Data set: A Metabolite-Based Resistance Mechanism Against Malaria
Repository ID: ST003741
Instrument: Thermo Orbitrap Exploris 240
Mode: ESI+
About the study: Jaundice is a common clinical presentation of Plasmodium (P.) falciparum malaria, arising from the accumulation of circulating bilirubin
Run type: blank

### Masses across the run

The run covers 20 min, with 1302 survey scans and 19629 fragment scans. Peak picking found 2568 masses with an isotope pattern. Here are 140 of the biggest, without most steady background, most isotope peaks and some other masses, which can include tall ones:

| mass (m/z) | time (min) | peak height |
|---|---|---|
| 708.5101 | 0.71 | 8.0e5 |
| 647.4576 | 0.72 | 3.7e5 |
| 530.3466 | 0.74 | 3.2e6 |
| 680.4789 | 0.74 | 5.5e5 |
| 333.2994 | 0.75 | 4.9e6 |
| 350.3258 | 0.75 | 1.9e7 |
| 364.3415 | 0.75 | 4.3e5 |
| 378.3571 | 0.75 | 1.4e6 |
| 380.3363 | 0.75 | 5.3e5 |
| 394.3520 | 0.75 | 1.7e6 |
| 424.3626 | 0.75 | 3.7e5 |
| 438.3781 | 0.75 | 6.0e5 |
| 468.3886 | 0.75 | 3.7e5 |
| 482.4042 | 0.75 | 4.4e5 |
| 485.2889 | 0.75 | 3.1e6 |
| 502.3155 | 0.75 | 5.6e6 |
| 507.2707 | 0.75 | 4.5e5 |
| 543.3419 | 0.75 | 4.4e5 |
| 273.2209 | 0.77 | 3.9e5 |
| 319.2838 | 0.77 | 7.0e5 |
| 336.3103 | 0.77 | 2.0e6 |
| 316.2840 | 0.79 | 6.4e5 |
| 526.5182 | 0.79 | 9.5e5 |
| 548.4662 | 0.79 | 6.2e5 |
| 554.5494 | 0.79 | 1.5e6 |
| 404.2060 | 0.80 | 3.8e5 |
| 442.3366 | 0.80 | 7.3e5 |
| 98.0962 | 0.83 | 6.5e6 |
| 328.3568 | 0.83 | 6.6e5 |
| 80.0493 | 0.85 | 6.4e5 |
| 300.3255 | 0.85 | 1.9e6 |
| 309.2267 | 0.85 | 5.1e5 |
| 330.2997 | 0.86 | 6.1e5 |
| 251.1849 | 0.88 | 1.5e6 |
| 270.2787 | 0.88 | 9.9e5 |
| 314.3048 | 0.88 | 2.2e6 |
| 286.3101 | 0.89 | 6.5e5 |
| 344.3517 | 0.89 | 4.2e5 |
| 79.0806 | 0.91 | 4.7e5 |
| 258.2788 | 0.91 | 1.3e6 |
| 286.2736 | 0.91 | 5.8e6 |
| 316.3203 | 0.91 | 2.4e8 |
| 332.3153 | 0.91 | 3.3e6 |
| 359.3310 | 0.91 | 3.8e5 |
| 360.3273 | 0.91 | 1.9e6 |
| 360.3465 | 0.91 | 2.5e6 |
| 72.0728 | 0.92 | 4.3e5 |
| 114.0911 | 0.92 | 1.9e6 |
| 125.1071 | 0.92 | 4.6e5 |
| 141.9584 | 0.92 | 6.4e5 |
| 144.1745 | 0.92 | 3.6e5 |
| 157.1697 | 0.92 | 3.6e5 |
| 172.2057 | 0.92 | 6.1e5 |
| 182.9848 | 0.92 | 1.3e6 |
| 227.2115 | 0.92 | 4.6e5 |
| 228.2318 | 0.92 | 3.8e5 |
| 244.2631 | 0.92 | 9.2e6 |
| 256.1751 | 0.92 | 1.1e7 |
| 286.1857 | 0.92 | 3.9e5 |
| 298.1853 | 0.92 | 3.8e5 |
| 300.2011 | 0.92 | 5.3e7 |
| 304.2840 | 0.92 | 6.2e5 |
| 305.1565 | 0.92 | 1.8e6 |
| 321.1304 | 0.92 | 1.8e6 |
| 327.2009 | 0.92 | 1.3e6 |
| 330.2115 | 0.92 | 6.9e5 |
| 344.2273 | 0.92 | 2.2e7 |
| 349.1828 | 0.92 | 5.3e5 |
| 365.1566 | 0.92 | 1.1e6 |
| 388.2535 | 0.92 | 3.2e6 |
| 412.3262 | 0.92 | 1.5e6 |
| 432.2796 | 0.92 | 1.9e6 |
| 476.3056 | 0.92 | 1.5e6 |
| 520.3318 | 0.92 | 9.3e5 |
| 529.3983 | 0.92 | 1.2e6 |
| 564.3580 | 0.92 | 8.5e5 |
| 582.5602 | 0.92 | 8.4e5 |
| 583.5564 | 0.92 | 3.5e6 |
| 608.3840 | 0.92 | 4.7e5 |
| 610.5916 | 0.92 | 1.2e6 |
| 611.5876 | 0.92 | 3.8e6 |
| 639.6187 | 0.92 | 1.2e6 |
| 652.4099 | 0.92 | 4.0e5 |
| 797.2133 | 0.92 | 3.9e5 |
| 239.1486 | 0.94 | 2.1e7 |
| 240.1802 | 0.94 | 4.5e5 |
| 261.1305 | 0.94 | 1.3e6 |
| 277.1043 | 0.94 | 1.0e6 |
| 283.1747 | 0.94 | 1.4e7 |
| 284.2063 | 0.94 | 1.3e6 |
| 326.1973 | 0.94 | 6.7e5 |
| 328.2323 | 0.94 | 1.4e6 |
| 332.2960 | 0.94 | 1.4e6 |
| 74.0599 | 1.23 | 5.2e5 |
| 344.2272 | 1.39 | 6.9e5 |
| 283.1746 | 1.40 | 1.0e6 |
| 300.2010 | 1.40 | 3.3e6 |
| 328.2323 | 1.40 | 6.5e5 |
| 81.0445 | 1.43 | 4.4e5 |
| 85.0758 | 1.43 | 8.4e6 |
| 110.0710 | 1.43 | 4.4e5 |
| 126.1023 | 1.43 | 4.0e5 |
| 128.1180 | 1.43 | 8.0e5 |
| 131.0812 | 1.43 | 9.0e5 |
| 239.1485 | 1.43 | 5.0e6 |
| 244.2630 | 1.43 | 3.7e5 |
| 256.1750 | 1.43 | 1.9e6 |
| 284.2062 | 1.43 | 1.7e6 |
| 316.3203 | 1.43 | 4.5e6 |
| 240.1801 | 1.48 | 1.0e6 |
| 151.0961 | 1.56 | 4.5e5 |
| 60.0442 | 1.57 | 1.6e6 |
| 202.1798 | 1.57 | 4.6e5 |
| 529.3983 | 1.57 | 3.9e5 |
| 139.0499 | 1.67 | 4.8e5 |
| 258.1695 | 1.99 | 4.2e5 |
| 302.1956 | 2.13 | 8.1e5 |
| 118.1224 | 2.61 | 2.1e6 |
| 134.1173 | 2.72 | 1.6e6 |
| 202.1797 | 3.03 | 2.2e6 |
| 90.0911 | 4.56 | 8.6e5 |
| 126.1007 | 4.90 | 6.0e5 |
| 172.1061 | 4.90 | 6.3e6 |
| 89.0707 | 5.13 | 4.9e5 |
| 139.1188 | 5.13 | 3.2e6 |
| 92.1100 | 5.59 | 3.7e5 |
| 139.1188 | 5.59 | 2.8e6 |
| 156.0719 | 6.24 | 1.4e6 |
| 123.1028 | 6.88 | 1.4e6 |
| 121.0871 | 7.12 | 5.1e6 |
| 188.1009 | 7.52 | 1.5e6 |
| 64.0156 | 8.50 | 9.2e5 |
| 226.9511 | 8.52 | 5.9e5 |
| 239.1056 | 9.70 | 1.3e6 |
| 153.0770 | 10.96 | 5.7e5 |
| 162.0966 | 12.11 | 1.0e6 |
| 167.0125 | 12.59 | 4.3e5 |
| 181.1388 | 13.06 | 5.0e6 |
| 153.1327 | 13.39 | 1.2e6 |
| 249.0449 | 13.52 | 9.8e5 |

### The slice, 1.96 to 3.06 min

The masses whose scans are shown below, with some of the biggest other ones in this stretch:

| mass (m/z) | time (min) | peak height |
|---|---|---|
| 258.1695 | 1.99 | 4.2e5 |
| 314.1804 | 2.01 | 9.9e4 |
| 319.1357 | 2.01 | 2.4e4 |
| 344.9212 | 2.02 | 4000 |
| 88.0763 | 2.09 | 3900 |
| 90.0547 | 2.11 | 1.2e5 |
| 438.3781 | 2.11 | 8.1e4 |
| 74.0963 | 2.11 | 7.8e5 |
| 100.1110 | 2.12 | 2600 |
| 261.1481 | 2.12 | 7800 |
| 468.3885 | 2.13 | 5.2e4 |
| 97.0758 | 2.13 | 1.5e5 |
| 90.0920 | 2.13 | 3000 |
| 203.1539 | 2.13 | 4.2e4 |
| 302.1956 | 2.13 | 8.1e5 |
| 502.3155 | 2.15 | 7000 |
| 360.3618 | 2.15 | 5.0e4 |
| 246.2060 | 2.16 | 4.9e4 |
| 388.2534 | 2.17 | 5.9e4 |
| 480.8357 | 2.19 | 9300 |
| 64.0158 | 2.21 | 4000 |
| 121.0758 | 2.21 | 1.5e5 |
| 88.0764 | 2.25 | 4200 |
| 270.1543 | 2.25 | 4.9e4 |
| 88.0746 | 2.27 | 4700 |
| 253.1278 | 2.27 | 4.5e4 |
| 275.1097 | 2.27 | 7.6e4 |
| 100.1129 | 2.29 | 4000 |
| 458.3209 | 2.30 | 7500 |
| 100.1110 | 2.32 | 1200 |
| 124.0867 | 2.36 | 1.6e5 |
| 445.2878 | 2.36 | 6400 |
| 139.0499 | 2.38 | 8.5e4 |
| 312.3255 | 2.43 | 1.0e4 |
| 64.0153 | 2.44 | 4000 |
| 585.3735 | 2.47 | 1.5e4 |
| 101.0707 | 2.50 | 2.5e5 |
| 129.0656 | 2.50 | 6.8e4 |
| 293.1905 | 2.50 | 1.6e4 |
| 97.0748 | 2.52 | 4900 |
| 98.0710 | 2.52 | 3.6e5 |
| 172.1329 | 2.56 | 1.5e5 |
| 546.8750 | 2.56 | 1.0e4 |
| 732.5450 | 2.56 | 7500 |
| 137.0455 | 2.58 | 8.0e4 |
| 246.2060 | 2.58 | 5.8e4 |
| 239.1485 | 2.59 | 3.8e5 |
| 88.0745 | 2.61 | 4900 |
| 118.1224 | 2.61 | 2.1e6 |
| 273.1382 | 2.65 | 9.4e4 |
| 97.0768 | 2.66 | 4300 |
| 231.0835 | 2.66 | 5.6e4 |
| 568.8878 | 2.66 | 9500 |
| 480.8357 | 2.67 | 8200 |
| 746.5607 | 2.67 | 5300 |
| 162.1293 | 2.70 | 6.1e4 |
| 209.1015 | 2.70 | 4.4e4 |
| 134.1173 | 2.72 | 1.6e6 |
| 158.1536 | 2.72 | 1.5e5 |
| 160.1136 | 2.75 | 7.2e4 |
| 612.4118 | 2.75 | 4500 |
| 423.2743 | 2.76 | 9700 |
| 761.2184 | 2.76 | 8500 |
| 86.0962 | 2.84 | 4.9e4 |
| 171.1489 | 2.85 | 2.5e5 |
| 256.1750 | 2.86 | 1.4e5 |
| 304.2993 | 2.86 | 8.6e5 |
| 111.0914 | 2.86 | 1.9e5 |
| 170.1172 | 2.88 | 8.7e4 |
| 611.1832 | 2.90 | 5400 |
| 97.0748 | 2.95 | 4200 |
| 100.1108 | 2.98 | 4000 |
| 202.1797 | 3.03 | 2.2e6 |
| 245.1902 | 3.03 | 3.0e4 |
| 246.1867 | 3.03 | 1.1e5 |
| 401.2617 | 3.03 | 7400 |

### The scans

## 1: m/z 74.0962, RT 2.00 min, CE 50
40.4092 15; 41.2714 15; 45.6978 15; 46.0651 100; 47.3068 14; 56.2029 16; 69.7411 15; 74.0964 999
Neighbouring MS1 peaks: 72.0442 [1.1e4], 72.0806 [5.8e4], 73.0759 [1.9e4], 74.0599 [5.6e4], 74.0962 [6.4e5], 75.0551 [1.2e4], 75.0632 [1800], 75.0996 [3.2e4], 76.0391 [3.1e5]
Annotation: The ion is C4H12N+. (p = 0.98). Likely class: Organonitrogen compounds. A better scan would help confirm this.
Assigned peaks:
74.0964: C4H12N+ (precursor)
46.0651: C2H8N+

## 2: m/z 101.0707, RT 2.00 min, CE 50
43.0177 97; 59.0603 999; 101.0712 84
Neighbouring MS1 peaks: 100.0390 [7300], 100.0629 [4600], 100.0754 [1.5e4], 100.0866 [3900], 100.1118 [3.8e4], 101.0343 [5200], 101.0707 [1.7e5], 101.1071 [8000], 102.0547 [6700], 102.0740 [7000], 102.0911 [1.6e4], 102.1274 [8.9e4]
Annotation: The ion is C4H9N2O+. (p = 0.97).
Assigned peaks:
101.0712: C4H9N2O+ (precursor)
59.0603: C2H7N2+
43.0177: C2H3O+

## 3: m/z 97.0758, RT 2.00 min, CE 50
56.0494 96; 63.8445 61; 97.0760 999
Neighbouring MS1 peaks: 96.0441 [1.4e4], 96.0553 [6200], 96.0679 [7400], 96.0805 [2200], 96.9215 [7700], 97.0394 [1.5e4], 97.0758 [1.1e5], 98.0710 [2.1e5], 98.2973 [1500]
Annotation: The ion is C5H9N2+. A better scan would help confirm this. (p = 0.96).
Assigned peaks:
97.0760: C5H9N2+ (precursor)
56.0494: C3H6N+

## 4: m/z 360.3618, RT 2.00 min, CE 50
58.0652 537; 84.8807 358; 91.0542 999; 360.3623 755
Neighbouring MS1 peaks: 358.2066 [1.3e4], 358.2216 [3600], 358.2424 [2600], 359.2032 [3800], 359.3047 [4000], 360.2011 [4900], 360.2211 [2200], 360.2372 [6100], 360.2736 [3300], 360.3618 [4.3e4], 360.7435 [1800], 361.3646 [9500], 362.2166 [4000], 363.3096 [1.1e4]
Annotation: Tentatively Cetalkonium, CCCCCCCCCCCCCCCC[N+](C)(C)Cc1ccccc1 or a related isomer (C25H46N, [M]+). (p = 0.67).
Assigned peaks:
360.3623: C25H46N+ (precursor)
91.0542: C7H7+
58.0652: C3H8N+
Possible structures for C25H46N [M]+ (probability):
Cetalkonium, CCCCCCCCCCCCCCCC[N+](C)(C)Cc1ccccc1, p=0.49
not listed, p=0.51

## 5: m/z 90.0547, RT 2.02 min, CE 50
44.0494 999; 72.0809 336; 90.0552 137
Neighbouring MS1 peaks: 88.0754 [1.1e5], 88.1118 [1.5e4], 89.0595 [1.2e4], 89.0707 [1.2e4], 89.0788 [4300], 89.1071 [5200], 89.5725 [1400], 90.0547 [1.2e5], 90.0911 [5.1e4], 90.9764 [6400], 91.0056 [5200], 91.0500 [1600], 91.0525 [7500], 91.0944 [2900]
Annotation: [M+H]+ of C3H7NO2; best candidate, uncertain: Alanine, CC(N)C(=O)O. (p = 0.51). Likely class: Carboxylic acids and derivatives.
Assigned peaks:
90.0552: C3H8NO2+ (precursor)
44.0494: C2H6N+
Possible structures for C3H7NO2 [M+H]+ (probability):
Alanine, CC(N)C(=O)O, p=0.51
Sarcosine, CNCC(=O)O, p=0.13
not listed, p=0.36

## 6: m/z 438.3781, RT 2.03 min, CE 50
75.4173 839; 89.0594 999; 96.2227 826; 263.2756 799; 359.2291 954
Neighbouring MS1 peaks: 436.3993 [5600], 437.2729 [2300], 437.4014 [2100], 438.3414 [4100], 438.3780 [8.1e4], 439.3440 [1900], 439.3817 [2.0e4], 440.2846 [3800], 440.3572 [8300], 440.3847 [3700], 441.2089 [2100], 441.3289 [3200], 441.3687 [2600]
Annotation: Best ion formula, uncertain: C23H52NO6+. A better scan would help confirm this. Some main peaks are unassigned, so the spectrum may be mixed.

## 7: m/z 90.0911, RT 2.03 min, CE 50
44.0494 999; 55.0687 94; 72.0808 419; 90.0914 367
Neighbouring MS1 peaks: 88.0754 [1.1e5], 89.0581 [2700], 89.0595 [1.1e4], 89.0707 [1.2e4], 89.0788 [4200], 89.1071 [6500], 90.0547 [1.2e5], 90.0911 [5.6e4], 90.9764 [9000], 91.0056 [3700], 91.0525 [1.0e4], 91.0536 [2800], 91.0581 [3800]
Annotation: Ion C4H12NO+, likely [M+H]+ of C4H11NO; structure open. (p = 0.81) The spectrum may be mixed.
Assigned peaks:
90.0914: C4H12NO+ (precursor)
72.0808: C4H10N+
44.0494: C2H6N+
Possible structures for C4H11NO [M+H]+ (probability):
Dimethylethanolamine, CN(C)CCO, p=0.30
2-(ethylamino)ethanol, CCNCCO, p=0.04
not listed, p=0.66

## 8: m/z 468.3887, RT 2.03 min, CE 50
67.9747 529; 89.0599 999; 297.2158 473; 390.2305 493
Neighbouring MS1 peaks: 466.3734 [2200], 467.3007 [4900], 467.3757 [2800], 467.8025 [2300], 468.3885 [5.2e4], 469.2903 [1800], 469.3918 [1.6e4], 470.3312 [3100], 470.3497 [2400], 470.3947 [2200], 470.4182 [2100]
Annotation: Best ion formula, uncertain: C24H54NO7+. A better scan would help confirm this.

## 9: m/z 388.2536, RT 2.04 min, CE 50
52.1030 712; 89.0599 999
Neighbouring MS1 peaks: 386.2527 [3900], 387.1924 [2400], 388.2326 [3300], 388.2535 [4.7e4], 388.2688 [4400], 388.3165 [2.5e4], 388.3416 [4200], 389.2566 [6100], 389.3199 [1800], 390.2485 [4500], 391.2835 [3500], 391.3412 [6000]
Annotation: [M+NH4]+ of C16H34O9, probably Octaethylene glycol, OCCOCCOCCOCCOCCOCCOCCOCCO. (p = 0.85). Likely class: Organooxygen compounds. A better scan would help confirm this.
Assigned peaks:
89.0599: C4H9O2+ from *CCOCCO
Possible structures for C16H34O9 [M+NH4]+ (probability):
Octaethylene glycol, OCCOCCOCCOCCOCCOCCOCCOCCO, p=0.85
not listed, p=0.15

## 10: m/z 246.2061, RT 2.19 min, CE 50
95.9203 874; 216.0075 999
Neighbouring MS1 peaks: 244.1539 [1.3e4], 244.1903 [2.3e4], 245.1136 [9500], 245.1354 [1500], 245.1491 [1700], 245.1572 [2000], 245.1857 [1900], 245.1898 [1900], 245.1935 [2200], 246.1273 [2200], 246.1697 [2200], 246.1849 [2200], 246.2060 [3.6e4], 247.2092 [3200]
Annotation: The ion is C13H28NO3+. A better scan would help confirm this. Some main peaks are unassigned, so the spectrum may be mixed.

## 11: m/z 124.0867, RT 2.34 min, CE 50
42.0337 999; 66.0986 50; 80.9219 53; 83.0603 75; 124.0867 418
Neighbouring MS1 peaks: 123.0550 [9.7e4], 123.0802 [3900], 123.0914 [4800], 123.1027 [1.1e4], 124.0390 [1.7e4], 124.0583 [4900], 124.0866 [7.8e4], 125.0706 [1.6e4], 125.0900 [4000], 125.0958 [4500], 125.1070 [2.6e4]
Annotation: Ion C6H10N3+, likely [M+H]+ of C6H9N3; structure open. (p = 0.93).
Assigned peaks:
124.0867: C6H10N3+ (precursor)
83.0603: C4H7N2+
42.0337: C2H4N+
Possible structures for C6H9N3 [M+H]+ (probability):
3,3'-Iminobispropanenitrile, N#CCCNCCC#N, p=0.32
not listed, p=0.68

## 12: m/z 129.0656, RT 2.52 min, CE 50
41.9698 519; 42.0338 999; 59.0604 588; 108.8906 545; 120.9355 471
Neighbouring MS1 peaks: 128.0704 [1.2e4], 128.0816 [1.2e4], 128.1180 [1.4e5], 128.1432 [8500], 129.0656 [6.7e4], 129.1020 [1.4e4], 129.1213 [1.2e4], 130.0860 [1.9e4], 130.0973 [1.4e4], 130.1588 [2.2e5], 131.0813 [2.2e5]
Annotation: The ion is C5H9N2O2+. (p = 0.96).
Assigned peaks:
59.0604: C2H7N2+
42.0338: C2H4N+

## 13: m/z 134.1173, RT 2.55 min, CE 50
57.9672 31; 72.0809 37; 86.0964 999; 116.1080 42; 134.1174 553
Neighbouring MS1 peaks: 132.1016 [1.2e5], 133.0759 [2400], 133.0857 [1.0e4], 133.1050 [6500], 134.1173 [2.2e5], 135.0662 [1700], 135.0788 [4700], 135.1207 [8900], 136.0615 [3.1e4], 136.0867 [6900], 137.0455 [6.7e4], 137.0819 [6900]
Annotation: The ion is C6H16NO2+. (p = 1.00). Likely class: Organonitrogen compounds.
Assigned peaks:
134.1174: C6H16NO2+ (precursor)
86.0964: C5H12N+

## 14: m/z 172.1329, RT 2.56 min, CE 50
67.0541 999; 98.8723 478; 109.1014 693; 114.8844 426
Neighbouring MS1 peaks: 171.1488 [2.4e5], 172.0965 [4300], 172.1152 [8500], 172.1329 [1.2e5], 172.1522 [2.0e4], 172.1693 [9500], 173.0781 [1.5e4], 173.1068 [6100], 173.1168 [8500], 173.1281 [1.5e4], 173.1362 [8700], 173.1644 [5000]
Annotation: The ion is C9H18NO2+. (p = 0.99).
Assigned peaks:
109.1014: C8H13+
67.0541: C5H7+

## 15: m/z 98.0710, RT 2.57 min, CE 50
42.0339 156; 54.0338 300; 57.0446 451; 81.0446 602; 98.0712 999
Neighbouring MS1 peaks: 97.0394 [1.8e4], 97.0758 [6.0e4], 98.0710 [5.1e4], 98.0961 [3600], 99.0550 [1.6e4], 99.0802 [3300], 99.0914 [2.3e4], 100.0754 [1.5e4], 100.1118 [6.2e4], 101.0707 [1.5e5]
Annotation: The ion is C4H8N3+. (p = 1.00).
Assigned peaks:
98.0712: C4H8N3+ (precursor)
81.0446: C4H5N2+
57.0446: C2H5N2+
54.0338: C3H4N+
42.0339: C2H4N+

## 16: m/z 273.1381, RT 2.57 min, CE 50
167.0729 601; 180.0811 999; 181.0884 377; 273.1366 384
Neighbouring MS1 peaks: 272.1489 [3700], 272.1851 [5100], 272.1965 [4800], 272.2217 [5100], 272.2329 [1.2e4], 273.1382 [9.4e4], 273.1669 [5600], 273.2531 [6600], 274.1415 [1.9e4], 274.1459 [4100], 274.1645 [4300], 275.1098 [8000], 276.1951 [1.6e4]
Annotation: The ion is C19H17N2+. (p = 0.95).
Assigned peaks:
273.1366: C19H17N2+ (precursor)
181.0884: C13H11N+•
180.0811: C13H10N+
167.0729: C12H9N+•

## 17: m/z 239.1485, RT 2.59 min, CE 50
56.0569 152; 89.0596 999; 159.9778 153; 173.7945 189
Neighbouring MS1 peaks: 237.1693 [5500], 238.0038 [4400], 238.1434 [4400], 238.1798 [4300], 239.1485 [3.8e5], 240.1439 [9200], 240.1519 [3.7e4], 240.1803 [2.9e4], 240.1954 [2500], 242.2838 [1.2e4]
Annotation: The ion is C10H23O6+. (p = 0.93).
Assigned peaks:
89.0596: C4H9O2+
Possible structures for C10H22O6 [M+H]+ (probability):
pentaethylene glycol, OCCOCCOCCOCCOCCO, p=0.32
not listed, p=0.68

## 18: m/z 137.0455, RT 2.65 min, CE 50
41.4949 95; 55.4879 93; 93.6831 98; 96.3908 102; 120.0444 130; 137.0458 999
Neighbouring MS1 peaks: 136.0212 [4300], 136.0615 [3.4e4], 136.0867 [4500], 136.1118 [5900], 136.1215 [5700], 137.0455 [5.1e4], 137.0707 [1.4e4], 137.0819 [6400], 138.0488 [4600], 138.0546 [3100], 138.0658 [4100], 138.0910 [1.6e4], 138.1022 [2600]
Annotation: The ion is C5H5N4O+. A better scan would help confirm this.

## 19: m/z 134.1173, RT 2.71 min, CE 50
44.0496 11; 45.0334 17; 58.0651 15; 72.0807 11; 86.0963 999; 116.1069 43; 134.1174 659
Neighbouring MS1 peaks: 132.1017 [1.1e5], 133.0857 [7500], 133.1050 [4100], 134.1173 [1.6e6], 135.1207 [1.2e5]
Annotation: The ion is C6H16NO2+. (p = 1.00). Likely class: Organonitrogen compounds.
Assigned peaks:
134.1174: C6H16NO2+ (precursor)
116.1069: C6H14NO+
86.0963: C5H12N+

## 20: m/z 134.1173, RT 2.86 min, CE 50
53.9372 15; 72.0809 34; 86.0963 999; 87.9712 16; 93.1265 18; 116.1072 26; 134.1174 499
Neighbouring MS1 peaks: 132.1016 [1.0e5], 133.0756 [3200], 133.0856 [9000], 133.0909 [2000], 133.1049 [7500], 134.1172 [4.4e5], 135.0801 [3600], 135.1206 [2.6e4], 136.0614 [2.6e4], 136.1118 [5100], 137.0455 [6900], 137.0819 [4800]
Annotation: The ion is C6H16NO2+. (p = 1.00). Likely class: Organonitrogen compounds.
Assigned peaks:
134.1174: C6H16NO2+ (precursor)
86.0963: C5H12N+

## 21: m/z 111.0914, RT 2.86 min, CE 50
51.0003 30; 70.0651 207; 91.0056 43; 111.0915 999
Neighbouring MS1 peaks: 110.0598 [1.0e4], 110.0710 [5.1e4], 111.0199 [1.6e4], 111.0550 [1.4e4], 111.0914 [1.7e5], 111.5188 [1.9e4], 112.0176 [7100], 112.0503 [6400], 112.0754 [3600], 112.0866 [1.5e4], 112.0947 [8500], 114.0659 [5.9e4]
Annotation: The ion is C6H11N2+. (p = 0.98).
Assigned peaks:
111.0915: C6H11N2+ (precursor)
70.0651: C4H8N+

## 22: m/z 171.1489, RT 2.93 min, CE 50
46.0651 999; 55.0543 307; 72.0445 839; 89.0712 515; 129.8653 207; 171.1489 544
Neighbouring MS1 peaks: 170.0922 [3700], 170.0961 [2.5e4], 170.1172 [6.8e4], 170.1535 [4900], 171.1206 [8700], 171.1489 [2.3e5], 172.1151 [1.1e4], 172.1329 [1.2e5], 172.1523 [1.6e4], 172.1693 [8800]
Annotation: Ion C9H19N2O+, likely [M+H]+ of C9H18N2O; structure open. (p = 0.99). Likely class: Organic carbonic acids and derivatives.
Assigned peaks:
171.1489: C9H19N2O+ (precursor)
89.0712: C3H9N2O+
72.0445: C3H6NO+
55.0543: C4H7+
46.0651: C2H8N+
Possible structures for C9H18N2O [M+H]+ (probability):
3-Cyclohexyl-1,1-dimethylurea, CN(C)C(=O)NC1CCCCC1, p=0.19
not listed, p=0.81

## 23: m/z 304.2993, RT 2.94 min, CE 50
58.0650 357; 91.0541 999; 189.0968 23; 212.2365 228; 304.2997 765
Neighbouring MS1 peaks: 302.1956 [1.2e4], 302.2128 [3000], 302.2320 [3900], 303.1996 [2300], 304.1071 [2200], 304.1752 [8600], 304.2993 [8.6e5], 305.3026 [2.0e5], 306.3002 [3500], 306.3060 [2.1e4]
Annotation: [M]+ of C21H38N: Benzododecinium, CCCCCCCCCCCC[N+](C)(C)Cc1ccccc1, or an isomer much like it. (p = 0.97).
Assigned peaks:
304.2997: C21H38N+ (precursor)
212.2365: C14H30N+
91.0541: C7H7+
58.0650: C3H8N+

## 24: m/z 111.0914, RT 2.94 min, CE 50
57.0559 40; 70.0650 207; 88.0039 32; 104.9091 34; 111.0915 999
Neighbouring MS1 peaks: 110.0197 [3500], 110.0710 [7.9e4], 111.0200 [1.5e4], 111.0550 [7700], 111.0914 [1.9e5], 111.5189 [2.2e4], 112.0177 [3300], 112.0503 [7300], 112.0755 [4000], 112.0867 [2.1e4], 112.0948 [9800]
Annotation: The ion is C6H11N2+. (p = 0.99).
Assigned peaks:
111.0915: C6H11N2+ (precursor)
70.0650: C4H8N+

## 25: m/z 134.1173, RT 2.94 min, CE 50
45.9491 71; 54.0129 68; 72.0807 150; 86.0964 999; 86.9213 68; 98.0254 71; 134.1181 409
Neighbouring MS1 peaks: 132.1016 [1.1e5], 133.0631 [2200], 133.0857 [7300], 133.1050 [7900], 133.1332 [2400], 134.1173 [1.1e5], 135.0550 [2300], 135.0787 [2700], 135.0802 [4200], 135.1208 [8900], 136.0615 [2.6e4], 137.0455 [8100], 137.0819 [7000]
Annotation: The ion is C6H16NO2+. (p = 0.97).
Assigned peaks:
134.1181: C6H16NO2+ (precursor)
86.0964: C5H12N+
72.0807: C4H10N+

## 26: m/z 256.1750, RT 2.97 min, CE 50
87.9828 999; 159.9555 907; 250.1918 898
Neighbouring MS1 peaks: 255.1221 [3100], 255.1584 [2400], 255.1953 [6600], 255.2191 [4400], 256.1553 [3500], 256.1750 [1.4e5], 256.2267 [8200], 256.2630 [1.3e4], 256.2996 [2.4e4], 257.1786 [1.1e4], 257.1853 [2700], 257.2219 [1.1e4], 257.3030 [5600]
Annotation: The ion is C10H26NO6+. Another ion of the same compound would help confirm this. Some main peaks are unassigned, so the spectrum may be mixed.

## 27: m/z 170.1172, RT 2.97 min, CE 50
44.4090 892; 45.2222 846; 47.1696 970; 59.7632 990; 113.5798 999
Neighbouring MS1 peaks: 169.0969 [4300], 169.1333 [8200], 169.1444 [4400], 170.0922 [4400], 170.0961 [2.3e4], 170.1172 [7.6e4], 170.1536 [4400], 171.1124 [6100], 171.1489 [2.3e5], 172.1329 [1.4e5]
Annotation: Best ion formula, uncertain: C9H16NO2+. A better scan would help confirm this. Some main peaks are unassigned, so the spectrum may be mixed.

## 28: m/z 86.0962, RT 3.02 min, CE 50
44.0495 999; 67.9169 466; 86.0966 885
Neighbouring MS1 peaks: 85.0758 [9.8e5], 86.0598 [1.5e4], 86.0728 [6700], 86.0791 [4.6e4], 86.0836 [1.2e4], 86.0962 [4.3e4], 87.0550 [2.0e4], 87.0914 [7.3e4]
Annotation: The ion is C5H12N+. A better scan would help confirm this. (p = 0.98) The spectrum may be mixed.
Assigned peaks:
86.0966: C5H12N+ (precursor)
44.0495: C2H6N+
Possible structures for C5H11N [M+H]+ (probability):
Piperidine, C1CCNCC1, p=0.10
not listed, p=0.90

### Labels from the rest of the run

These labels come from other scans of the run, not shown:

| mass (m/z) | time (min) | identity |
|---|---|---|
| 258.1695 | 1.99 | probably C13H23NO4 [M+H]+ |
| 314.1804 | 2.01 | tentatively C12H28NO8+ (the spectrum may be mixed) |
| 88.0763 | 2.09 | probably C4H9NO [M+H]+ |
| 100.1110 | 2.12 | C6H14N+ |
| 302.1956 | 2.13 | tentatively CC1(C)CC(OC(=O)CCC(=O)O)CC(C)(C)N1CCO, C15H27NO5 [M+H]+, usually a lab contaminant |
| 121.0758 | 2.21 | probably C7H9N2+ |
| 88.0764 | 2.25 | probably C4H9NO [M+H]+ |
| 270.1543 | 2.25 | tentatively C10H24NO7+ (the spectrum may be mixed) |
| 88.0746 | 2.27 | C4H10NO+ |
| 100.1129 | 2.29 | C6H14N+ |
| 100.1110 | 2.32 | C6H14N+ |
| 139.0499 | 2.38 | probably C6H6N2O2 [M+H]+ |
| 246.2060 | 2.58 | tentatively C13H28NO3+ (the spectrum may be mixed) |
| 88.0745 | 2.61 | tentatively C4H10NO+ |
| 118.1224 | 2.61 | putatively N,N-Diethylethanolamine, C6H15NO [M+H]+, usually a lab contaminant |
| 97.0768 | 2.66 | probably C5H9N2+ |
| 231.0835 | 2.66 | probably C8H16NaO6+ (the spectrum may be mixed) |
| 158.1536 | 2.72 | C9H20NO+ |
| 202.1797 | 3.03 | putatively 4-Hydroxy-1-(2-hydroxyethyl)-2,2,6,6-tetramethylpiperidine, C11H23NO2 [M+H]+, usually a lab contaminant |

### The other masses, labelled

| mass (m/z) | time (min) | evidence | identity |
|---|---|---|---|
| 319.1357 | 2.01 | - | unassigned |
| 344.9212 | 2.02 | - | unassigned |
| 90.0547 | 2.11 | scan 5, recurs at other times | tentatively Alanine, C3H7NO2 [M+H]+ (perhaps background, or a peak's tail) |
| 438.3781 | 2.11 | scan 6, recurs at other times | tentatively C23H52NO6+ (the spectrum may be mixed) (perhaps background, or a peak's tail) |
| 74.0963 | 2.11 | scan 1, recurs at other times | probably C4H12N+ (perhaps background, or a peak's tail) |
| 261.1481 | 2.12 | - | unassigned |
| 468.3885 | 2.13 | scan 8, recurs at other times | tentatively C24H54NO7+ (perhaps background, or a peak's tail) |
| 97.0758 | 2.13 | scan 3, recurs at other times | probably C5H9N2+ (perhaps background, or a peak's tail) |
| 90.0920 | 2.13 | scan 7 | probably C4H11NO [M+H]+ (the spectrum may be mixed) |
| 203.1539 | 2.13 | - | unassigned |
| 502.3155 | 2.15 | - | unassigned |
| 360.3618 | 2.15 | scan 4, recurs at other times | tentatively Cetalkonium or an isomer, C25H46N [M]+, usually a lab contaminant (perhaps background, or a peak's tail) |
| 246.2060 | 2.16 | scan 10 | probably C13H28NO3+ (the spectrum may be mixed) |
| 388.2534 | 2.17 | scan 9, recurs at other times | likely Octaethylene glycol, C16H34O9 [M+NH4]+, usually a lab contaminant (perhaps background, or a peak's tail) |
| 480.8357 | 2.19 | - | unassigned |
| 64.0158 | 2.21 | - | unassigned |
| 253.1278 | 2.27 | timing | probably [M+H]+ of the molecule that gives 270.1543 (tentatively C10H20O7) |
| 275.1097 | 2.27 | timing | probably [M+Na]+ of the molecule that gives 270.1543 (tentatively C10H20O7) |
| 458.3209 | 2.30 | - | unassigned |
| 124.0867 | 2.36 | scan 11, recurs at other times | probably C6H9N3 [M+H]+ (perhaps background, or a peak's tail) |
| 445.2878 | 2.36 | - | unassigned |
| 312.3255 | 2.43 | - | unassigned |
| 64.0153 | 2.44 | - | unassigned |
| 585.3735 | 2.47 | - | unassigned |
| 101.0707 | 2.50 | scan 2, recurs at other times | C4H9N2O+ (perhaps background, or a peak's tail) |
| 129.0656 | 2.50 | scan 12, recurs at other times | C5H9N2O2+ (perhaps background, or a peak's tail) |
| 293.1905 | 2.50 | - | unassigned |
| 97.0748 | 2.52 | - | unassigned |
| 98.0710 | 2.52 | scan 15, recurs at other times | C4H8N3+ (perhaps background, or a peak's tail) |
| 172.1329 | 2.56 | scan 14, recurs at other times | C9H18NO2+ (perhaps background, or a peak's tail) |
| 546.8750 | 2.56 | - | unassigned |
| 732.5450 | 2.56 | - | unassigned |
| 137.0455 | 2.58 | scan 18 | probably C5H5N4O+ |
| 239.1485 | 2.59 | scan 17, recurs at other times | C10H23O6+ (perhaps background, or a peak's tail) |
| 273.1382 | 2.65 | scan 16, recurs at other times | C19H17N2+ (perhaps background, or a peak's tail) |
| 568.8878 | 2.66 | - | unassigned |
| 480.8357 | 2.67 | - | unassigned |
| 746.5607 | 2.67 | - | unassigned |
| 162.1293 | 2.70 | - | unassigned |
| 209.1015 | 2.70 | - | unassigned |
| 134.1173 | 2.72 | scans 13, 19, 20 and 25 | C6H16NO2+ |
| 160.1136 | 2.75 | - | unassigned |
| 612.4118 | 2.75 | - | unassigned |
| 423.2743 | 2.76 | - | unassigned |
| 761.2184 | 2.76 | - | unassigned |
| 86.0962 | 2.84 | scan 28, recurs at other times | probably C5H12N+ (the spectrum may be mixed) (perhaps background, or a peak's tail) |
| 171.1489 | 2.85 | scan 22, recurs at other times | probably C9H18N2O [M+H]+ (perhaps background, or a peak's tail) |
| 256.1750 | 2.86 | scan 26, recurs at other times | probably C10H26NO6+ (the spectrum may be mixed) (perhaps background, or a peak's tail) |
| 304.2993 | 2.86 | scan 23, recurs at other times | Benzododecinium or an isomer, C21H38N [M]+, usually a lab contaminant (perhaps background, or a peak's tail) |
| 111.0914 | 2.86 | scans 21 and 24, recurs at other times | C6H11N2+ (perhaps background, or a peak's tail) |
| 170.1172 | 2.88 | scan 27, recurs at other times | tentatively C9H16NO2+ (the spectrum may be mixed) (perhaps background, or a peak's tail) |
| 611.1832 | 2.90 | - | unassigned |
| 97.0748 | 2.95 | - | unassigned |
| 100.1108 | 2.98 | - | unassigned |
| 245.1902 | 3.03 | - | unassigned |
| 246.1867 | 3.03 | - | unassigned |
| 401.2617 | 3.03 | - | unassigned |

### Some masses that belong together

- At 2.25 min, 3 masses probably come from one molecule, C10H20O7: 270.1543 [M+NH4]+, 253.1278 [M+H]+ and 275.1097 [M+Na]+.